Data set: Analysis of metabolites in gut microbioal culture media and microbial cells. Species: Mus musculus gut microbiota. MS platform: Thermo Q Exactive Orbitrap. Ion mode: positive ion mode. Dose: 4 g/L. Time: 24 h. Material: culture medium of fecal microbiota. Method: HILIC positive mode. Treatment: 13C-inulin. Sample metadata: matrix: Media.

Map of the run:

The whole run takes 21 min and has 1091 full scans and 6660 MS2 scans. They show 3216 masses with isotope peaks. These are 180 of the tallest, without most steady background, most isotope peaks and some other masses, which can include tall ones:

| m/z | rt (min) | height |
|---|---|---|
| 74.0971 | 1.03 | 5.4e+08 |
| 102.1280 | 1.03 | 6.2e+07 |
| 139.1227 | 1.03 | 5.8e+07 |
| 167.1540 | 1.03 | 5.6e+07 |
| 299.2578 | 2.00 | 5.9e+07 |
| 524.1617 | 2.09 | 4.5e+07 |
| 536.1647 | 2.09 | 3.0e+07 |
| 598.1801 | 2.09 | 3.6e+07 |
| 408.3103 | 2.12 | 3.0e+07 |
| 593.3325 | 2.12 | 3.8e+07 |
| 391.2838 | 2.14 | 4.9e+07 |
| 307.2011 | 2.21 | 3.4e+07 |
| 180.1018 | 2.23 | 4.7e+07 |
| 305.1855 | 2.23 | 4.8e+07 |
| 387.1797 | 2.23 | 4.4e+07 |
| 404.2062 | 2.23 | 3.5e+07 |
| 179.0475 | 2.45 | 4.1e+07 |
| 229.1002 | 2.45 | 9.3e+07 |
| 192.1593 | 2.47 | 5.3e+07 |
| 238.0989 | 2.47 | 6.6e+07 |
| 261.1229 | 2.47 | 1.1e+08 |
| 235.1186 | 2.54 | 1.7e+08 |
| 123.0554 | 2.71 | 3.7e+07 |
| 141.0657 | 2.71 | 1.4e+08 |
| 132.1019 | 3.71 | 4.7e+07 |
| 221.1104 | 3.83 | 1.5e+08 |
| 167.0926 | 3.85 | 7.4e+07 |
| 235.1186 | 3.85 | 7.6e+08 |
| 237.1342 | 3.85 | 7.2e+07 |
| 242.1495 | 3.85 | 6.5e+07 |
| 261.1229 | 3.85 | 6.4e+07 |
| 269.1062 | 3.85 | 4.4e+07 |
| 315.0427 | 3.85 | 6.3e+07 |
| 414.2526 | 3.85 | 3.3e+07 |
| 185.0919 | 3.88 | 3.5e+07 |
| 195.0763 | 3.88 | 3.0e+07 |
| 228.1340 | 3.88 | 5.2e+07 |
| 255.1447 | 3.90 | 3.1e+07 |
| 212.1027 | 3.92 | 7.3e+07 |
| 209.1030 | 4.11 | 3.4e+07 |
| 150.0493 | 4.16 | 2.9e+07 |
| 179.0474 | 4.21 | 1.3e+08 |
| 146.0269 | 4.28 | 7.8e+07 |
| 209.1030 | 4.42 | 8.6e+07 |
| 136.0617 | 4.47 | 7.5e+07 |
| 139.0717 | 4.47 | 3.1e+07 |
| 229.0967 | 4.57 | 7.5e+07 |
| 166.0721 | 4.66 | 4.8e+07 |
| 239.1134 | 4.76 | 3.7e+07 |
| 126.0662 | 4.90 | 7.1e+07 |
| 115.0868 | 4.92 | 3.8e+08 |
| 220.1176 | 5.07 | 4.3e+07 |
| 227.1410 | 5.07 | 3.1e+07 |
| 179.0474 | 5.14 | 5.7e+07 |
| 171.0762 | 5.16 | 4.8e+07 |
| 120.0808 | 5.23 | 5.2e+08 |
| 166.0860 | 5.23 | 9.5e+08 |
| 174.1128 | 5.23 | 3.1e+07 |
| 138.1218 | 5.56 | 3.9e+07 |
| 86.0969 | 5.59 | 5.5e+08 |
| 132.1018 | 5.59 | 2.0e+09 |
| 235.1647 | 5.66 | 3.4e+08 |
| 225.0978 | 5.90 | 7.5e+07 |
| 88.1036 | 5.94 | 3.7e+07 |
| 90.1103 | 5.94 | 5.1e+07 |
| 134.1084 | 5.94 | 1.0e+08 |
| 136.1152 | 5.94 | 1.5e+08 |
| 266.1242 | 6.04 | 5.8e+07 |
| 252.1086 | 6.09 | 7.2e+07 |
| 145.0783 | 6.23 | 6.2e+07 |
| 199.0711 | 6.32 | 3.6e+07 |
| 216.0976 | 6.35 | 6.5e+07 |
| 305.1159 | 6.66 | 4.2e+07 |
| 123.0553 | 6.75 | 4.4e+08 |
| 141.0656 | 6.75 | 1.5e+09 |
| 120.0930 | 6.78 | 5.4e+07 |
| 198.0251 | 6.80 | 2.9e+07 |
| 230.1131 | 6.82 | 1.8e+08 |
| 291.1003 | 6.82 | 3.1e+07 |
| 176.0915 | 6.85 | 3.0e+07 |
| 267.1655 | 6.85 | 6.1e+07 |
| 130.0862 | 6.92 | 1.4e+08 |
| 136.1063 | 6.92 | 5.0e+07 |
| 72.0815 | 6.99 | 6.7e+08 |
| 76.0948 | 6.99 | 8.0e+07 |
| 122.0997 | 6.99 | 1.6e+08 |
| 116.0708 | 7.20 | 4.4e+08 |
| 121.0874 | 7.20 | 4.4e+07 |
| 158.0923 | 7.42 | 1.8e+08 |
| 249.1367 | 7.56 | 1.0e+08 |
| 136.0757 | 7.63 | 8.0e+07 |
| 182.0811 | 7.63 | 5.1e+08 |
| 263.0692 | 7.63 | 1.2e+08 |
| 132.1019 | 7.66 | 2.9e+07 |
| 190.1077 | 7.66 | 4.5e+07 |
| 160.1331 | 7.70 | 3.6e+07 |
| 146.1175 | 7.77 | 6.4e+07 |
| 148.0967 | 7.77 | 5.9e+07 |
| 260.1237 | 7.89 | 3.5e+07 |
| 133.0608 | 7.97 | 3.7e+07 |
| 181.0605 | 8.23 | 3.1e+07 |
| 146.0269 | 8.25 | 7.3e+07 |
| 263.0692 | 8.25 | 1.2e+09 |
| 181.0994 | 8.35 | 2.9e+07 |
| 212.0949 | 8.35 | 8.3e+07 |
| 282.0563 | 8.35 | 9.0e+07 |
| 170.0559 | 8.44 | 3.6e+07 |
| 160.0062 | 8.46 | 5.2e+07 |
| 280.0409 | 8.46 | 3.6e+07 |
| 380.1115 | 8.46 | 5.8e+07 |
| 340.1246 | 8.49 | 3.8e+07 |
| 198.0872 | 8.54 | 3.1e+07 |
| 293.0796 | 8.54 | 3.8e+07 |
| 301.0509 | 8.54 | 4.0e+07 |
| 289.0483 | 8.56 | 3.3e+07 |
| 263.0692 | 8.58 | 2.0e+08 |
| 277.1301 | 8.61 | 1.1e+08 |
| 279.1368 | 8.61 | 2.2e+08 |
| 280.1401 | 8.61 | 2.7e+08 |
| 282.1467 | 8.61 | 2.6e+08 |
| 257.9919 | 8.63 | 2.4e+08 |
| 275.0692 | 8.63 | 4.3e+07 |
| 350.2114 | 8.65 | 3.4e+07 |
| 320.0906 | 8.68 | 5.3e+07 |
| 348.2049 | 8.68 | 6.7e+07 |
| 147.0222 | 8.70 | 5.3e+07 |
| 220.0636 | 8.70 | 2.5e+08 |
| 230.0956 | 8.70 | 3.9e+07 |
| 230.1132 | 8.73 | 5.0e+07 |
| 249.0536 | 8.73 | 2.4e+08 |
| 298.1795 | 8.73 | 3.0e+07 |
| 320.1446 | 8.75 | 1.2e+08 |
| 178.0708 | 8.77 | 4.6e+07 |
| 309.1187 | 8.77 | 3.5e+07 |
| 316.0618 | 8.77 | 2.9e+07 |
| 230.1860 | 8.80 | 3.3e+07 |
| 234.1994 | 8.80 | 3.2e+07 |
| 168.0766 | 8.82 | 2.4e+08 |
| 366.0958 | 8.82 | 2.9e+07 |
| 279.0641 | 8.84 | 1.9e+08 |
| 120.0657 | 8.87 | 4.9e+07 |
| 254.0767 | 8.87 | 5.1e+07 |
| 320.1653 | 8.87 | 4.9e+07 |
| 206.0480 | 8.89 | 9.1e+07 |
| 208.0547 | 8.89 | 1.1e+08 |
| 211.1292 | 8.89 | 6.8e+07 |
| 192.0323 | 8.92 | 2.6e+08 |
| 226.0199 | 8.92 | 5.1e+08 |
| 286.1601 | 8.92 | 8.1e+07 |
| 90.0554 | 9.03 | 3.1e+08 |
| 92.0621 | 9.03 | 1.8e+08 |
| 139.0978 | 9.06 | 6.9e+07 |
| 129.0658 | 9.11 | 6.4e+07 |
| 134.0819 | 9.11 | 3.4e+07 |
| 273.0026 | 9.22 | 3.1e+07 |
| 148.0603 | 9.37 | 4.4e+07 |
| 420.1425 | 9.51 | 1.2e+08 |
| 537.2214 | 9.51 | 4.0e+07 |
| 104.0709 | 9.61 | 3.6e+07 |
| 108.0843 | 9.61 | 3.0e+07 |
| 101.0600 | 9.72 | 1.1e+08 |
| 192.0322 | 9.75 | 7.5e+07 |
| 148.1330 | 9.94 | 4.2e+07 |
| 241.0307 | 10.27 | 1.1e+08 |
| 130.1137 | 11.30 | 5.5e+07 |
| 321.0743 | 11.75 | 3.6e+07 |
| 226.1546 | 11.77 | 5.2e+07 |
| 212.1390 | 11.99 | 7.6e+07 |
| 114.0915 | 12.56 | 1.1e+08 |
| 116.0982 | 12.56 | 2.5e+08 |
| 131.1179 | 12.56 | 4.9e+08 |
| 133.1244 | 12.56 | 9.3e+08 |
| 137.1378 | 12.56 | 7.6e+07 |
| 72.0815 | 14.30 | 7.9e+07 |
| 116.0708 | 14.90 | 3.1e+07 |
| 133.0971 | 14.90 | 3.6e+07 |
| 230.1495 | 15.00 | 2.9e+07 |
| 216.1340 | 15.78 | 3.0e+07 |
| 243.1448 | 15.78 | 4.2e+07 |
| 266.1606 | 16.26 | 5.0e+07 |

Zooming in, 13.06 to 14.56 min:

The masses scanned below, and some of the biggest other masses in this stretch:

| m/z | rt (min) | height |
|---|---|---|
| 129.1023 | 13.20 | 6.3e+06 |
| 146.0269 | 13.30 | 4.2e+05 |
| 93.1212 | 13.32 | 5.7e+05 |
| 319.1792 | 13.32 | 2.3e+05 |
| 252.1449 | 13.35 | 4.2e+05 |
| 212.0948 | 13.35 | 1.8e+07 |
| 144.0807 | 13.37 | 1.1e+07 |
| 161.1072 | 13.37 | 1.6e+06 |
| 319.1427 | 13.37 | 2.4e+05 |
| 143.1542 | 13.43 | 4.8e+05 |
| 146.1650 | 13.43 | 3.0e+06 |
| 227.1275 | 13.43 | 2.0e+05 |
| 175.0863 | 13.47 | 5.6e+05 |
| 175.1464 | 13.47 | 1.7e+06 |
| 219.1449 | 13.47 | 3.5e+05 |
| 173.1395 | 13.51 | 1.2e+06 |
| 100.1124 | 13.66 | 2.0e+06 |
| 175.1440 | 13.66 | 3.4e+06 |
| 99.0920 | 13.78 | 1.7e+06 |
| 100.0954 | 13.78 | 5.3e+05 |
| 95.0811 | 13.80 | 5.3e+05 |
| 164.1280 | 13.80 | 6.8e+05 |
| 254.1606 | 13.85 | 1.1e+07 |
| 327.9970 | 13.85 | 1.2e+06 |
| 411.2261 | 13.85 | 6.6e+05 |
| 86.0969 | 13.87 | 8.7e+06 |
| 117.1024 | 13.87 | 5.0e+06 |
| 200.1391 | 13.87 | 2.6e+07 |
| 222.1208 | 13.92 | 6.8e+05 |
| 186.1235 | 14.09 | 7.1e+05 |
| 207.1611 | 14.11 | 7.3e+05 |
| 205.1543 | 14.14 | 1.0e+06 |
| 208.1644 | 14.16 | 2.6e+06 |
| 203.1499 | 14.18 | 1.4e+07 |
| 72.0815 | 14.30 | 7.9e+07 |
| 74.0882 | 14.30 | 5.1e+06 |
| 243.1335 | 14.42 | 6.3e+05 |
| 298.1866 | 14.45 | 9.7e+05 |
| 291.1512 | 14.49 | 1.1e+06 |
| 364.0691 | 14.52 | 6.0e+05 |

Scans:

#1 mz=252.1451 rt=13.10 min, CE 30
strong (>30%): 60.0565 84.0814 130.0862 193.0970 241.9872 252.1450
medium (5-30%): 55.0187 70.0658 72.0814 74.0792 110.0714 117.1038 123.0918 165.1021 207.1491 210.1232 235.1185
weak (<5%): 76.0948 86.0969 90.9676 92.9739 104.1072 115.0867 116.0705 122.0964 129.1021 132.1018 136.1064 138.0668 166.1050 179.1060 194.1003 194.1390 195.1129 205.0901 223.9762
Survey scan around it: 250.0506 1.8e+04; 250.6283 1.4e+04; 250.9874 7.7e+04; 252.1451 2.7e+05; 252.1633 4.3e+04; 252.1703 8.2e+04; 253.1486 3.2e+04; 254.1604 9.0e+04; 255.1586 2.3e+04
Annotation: Ion C11H18N5O2+; neutral C11H17N5O2, RDBE 6; structure open.
Peak formulas, by exact mass: 55.0187: C3H3O+; 70.0658: C4H8N+; 72.0814: C4H10N+; 84.0814: C5H10N+; 86.0969: C5H12N+; 104.1072: C5H14NO+; 110.0714: C5H8N3+; 115.0867: C5H11N2O+; 123.0918: C7H11N2+; 129.1021: C6H13N2O+; 130.0862: C6H12NO2+; 132.1018: C6H14NO2+; 165.1021: C9H13N2O+; 193.0970: C10H13N2O2+; 207.1491: C10H17N5+•; 210.1232: C10H16N3O2+; 235.1185: C11H15N4O2+; 252.1450: precursor

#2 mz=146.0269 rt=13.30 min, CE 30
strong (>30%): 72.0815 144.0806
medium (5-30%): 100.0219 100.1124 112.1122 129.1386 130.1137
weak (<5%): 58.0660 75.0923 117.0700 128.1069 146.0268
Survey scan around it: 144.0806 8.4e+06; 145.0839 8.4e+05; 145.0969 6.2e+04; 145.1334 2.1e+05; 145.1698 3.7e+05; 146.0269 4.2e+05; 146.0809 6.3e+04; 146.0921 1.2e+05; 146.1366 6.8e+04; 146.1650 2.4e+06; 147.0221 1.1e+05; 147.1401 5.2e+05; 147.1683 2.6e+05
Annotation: Ion formula probably C5H8NO2S+. Some main peaks are unassigned, so the spectrum may be mixed. The spectrum may be mixed.

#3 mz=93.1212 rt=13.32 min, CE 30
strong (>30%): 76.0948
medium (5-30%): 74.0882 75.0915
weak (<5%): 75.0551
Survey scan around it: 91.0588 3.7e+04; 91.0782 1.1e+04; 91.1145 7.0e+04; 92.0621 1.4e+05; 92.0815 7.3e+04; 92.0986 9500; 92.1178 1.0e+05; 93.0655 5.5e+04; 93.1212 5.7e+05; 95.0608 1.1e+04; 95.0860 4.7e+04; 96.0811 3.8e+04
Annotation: Precursor loses NH3 to 76.0948. No confident formula. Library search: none.

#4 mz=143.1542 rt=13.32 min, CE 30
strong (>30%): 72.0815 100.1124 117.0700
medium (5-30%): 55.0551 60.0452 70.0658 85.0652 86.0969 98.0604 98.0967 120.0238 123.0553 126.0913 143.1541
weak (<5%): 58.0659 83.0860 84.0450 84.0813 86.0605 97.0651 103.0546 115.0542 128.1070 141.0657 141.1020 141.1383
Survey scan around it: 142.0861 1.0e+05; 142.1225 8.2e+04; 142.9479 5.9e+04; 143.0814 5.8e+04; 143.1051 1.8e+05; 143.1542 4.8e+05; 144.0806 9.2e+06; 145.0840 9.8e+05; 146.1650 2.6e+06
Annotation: Composition C8H19N2+; not identified further. Estimated probability 0.99.
Peak formulas, by exact mass: 55.0551: C4H7+; 70.0658: C4H8N+; 72.0815: C4H10N+; 86.0969: C5H12N+; 98.0967: C6H12N+; 100.1124: C6H14N+; 143.1541: precursor

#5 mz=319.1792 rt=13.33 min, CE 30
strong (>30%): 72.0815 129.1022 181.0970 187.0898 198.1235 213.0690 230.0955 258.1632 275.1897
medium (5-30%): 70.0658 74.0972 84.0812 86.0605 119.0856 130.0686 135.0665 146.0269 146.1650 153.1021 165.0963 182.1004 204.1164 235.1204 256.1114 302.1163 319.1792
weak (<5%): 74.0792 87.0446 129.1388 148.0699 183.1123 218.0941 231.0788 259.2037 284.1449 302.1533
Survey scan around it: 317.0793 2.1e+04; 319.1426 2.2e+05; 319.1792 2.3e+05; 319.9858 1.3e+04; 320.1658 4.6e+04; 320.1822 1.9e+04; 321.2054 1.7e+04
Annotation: Precursor loses CO2 to 275.1897. Tentative formulas, best first: C13H27N4O3S+, score 0.86. The first would be C13H26N4O3S as [M+H]+. Assuming C13H27N4O3S+: fragment formulas: 275.1897 C12H27N4OS+, 258.1632 C12H24N3OS+, 256.1114 C11H18N3O2S+, 230.0955 C9H16N3O2S+, 204.1164 C8H18N3OS+, 198.1235 C9H16N3O2+, 187.0898 C8H15N2OS+, 181.0970 C9H13N2O2+, 153.1021 C8H13N2O+, 146.1650 C7H20N3+, 146.0269 C5H8NO2S+, 135.0665 C6H7N4+, 130.0686 C6H12NS+, 129.1388 C7H17N2+, 129.1022 C6H13N2O+, 119.0856 C9H11+, 86.0605 C4H8NO+, 84.0812 C5H10N+, 74.0972 C4H12N+, 72.0815 C4H10N+, 70.0658 C4H8N+. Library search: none.

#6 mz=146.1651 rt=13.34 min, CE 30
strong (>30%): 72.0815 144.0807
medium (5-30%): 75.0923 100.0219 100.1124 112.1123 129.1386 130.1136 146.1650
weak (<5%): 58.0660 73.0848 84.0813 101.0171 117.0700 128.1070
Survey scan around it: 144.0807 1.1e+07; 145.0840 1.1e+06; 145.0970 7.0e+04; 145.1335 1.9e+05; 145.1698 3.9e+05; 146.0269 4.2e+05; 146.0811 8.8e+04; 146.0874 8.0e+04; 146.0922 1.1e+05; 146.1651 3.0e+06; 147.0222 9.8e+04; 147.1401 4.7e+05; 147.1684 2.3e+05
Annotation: Tentatively spermidine, NCCCCNCCCN (C7H19N3, [M+H]+).

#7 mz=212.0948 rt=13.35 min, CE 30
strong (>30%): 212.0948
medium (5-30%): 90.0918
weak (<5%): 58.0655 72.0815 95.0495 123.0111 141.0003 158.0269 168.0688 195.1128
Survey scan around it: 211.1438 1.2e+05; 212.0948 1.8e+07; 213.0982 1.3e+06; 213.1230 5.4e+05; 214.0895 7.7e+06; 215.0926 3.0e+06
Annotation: Ion formula probably C7H18NO4S+. Estimated probability 0.78. Class: Organic sulfonic acids and derivatives.
Chance of each structure for C7H17NO4S [M+H]+: C[N+](C)(CCO)CCCS(=O)(=O)[O-]: 40%; CCN(CCO)CCCS(=O)(=O)O (in silico): 3%; something else: 57%
Peak formulas, by exact mass: 58.0655: C3H8N+; 72.0815: C4H10N+; 90.0918: C4H12NO+; 95.0495: C6H7O+; 123.0111: C3H7O3S+; 168.0688: C5H14NO3S+; 212.0948: precursor

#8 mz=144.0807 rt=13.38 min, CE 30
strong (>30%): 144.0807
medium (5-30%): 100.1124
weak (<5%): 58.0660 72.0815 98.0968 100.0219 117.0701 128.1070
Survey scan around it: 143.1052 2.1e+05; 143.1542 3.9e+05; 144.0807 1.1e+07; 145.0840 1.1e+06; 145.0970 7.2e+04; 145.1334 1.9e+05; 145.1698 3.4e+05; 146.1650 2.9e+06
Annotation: Ion formula probably C10H10N+.

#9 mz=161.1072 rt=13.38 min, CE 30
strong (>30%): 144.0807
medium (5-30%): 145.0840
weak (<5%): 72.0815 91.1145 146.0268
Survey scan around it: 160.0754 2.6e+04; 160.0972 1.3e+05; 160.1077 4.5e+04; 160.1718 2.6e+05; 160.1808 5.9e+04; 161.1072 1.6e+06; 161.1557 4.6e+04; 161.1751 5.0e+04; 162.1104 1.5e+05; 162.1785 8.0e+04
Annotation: C10H13N2+; most likely C10H12N2 as [M+H]+. No structure assigned. Estimated probability 0.99. Class: Indoles and derivatives.
Chance of each structure for C10H12N2 [M+H]+: Tryptamine, NCCc1c[nH]c2ccccc12: 45%; something else: 55%
Peak formulas, by exact mass: 72.0815: C4H10N+; 144.0807: C10H10N+

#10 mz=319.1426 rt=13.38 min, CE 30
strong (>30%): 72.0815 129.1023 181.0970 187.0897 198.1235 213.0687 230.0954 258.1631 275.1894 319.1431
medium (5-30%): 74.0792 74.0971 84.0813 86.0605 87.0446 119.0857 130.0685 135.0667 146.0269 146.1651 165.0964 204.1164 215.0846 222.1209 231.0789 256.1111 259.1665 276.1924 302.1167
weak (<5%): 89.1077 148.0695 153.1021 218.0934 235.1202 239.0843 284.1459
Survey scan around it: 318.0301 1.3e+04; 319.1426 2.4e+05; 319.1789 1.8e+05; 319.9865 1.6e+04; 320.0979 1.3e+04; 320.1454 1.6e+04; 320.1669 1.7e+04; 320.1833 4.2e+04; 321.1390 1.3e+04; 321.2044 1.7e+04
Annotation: Precursor loses NH3 to 302.1167. Tentative formulas, best first: C12H23N4O4S+, score 0.87. The first would be C12H22N4O4S as [M+H]+. Assuming C12H23N4O4S+: fragment formulas: 302.1167 C12H20N3O4S+, 256.1111 C11H18N3O2S+, 239.0843 C11H15N2O2S+, 230.0954 C9H16N3O2S+, 218.0934 C11H12N3O2+, 215.0846 C9H15N2O2S+, 213.0687 C9H13N2O2S+, 204.1164 C8H18N3OS+, 198.1235 C9H16N3O2+, 187.0897 C8H15N2OS+, 181.0970 C9H13N2O2+, 153.1021 C8H13N2O+, 146.1651 C7H20N3+, 146.0269 C5H8NO2S+, 135.0667 C6H7N4+, 130.0685 C6H12NS+, 129.1023 C6H13N2O+, 119.0857 C9H11+, 89.1077 C4H13N2+, 87.0446 C4H7O2+, 86.0605 C4H8NO+, 84.0813 C5H10N+, 74.0971 C4H12N+, 72.0815 C4H10N+. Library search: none.

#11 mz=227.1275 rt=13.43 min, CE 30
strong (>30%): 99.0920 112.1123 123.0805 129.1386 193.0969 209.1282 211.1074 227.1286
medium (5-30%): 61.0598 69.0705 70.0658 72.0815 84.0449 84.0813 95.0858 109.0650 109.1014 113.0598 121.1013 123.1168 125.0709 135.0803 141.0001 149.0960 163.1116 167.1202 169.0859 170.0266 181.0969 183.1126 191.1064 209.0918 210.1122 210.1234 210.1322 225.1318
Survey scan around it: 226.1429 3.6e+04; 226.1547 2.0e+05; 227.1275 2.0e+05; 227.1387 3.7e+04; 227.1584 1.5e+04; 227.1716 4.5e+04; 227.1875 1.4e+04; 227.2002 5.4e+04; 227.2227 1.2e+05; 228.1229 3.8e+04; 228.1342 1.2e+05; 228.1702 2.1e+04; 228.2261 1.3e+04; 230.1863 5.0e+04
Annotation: Fragments with one fitting formula: 149.0960 C10H13O+, 123.1168 C9H15+, 123.0805 C8H11O+, 121.1013 C9H13+, 113.0598 C6H9O2+, 109.1014 C8H13+, 109.0650 C7H9O+, 99.0920 C5H11N2+, 95.0858 C7H11+, 84.0813 C5H10N+, 72.0815 C4H10N+, 70.0658 C4H8N+, 69.0705 C5H9+. No confident formula. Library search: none. The spectrum may be mixed.

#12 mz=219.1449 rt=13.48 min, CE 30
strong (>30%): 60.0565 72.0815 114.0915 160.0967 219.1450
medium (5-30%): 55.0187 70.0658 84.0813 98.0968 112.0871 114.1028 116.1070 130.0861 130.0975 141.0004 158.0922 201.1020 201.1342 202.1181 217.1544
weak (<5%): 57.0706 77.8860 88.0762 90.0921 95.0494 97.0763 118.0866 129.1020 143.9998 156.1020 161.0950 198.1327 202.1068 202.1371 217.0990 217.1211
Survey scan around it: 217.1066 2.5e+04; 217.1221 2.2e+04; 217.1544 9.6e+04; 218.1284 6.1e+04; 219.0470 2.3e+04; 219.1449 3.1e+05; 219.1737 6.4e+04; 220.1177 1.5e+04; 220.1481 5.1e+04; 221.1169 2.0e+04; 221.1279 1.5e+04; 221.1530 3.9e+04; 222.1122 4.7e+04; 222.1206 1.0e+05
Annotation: C8H19N4O3+; most likely C8H18N4O3 as [M+H]+. No structure assigned. Estimated probability 0.90. Class: Carboxylic acids and derivatives.
Chance of each structure for C8H18N4O3 [M+H]+: NC(N)=NCCCC(NCCO)C(=O)O: 31%; CC(O)NC(CCCN=C(N)N)C(=O)O (in silico): 3%; something else: 66%
Peak formulas, by exact mass: 55.0187: C3H3O+; 57.0706: C4H9+; 70.0658: C4H8N+; 72.0815: C4H10N+; 84.0813: C5H10N+; 88.0762: C4H10NO+; 95.0494: C6H7O+; 98.0968: C6H12N+; 112.0871: C5H10N3+; 114.0915: C6H12NO+; 114.1028: C5H12N3+; 116.1070: C6H14NO+; 130.0861: C6H12NO2+; 130.0975: C5H12N3O+; 158.0922: C6H12N3O2+; 160.0967: C7H14NO3+; 201.1342: C8H17N4O2+; 202.1181: C8H16N3O3+; 219.1450: precursor

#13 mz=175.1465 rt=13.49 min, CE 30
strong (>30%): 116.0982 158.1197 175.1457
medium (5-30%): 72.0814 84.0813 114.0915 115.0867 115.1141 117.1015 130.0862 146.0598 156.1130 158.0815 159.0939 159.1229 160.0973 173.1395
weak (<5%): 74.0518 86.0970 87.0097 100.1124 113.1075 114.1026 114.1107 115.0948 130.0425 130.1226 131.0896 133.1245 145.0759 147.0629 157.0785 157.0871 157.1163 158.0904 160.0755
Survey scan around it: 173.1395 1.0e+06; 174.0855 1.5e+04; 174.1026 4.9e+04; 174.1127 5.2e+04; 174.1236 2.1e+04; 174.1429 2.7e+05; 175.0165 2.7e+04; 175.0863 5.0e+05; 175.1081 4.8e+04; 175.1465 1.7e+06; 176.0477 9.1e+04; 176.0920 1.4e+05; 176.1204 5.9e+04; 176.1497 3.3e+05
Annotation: Precursor loses NH3 to 158.1197. Fragments with one fitting formula: 84.0813 C5H10N+, 72.0814 C4H10N+. No confident formula. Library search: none.

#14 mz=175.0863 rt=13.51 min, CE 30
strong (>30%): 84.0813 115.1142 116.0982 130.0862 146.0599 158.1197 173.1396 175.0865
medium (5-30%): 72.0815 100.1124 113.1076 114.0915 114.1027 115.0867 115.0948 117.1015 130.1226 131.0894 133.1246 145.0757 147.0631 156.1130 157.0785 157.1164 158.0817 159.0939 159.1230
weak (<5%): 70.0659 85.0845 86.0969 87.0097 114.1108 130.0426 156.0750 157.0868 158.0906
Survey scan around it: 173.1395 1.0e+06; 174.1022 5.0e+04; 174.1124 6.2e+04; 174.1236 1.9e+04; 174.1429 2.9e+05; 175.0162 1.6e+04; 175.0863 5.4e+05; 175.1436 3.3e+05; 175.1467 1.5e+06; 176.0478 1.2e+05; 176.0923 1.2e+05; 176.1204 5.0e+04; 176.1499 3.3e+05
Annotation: Ion formula probably C10H11N2O+. This spectrum alone may not be enough to confirm it. The spectrum may be mixed.

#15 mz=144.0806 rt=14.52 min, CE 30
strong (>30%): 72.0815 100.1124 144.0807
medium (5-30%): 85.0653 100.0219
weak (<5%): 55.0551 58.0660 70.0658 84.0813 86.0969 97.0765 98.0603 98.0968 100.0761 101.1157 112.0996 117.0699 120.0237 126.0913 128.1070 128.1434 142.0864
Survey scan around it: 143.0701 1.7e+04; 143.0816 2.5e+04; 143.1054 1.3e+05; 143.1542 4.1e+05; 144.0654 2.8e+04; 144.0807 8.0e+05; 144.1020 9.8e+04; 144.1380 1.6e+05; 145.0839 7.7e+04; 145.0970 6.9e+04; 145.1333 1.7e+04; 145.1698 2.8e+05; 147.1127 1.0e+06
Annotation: This mass peaks at the same time as that of scan 9, and together they fit one molecule, C10H12N2, as [M+H]+ there and [M+H-NH3]+ here. So this ion is probably C10H10N+.

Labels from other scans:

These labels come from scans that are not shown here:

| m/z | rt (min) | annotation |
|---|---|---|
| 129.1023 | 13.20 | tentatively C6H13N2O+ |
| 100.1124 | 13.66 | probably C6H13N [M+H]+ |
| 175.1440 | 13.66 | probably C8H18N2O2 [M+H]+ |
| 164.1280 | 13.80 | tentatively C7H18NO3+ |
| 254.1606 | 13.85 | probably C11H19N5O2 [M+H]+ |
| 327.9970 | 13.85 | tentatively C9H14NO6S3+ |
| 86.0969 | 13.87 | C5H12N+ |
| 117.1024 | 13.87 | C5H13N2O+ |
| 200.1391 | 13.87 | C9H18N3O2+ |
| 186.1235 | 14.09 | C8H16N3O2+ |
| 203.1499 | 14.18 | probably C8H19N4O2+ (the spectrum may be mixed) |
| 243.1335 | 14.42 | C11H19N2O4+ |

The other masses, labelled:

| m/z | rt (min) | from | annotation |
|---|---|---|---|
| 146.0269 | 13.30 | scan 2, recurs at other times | tentatively C5H8NO2S+ (the spectrum may be mixed) (perhaps background, or a peak's tail) |
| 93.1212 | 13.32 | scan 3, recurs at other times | no label (perhaps background, or a peak's tail) |
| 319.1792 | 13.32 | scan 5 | no label |
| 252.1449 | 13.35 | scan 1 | C11H18N5O2+ |
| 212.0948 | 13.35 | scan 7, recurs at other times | tentatively C7H18NO4S+ (perhaps background, or a peak's tail) |
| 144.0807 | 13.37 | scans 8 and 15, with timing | probably [M+H-NH3]+ of the molecule that gives 161.1072 (C10H12N2) |
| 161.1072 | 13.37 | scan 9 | probably C10H12N2 [M+H]+ |
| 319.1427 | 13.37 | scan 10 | no label |
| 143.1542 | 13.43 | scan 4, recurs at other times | C8H19N2+ (perhaps background, or a peak's tail) |
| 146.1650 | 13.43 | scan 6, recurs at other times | tentatively spermidine, C7H19N3 [M+H]+ (perhaps background, or a peak's tail) |
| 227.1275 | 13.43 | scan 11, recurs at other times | no label (perhaps background, or a peak's tail) |
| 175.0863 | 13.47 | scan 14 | tentatively C10H11N2O+ (the spectrum may be mixed) |
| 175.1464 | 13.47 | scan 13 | no label |
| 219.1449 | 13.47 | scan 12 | probably C8H18N4O3 [M+H]+ |
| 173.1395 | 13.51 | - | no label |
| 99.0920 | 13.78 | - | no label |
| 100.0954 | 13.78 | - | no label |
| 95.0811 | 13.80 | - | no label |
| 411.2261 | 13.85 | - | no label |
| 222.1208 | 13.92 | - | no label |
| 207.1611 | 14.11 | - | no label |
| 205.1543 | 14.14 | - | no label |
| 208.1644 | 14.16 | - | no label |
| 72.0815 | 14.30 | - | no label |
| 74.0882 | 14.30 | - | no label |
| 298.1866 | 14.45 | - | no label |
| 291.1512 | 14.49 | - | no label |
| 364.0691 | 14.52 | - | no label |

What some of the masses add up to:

- At 13.37 min, 2 masses probably come from one molecule, C10H12N2: 161.1072 [M+H]+ and 144.0807 [M+H-NH3]+.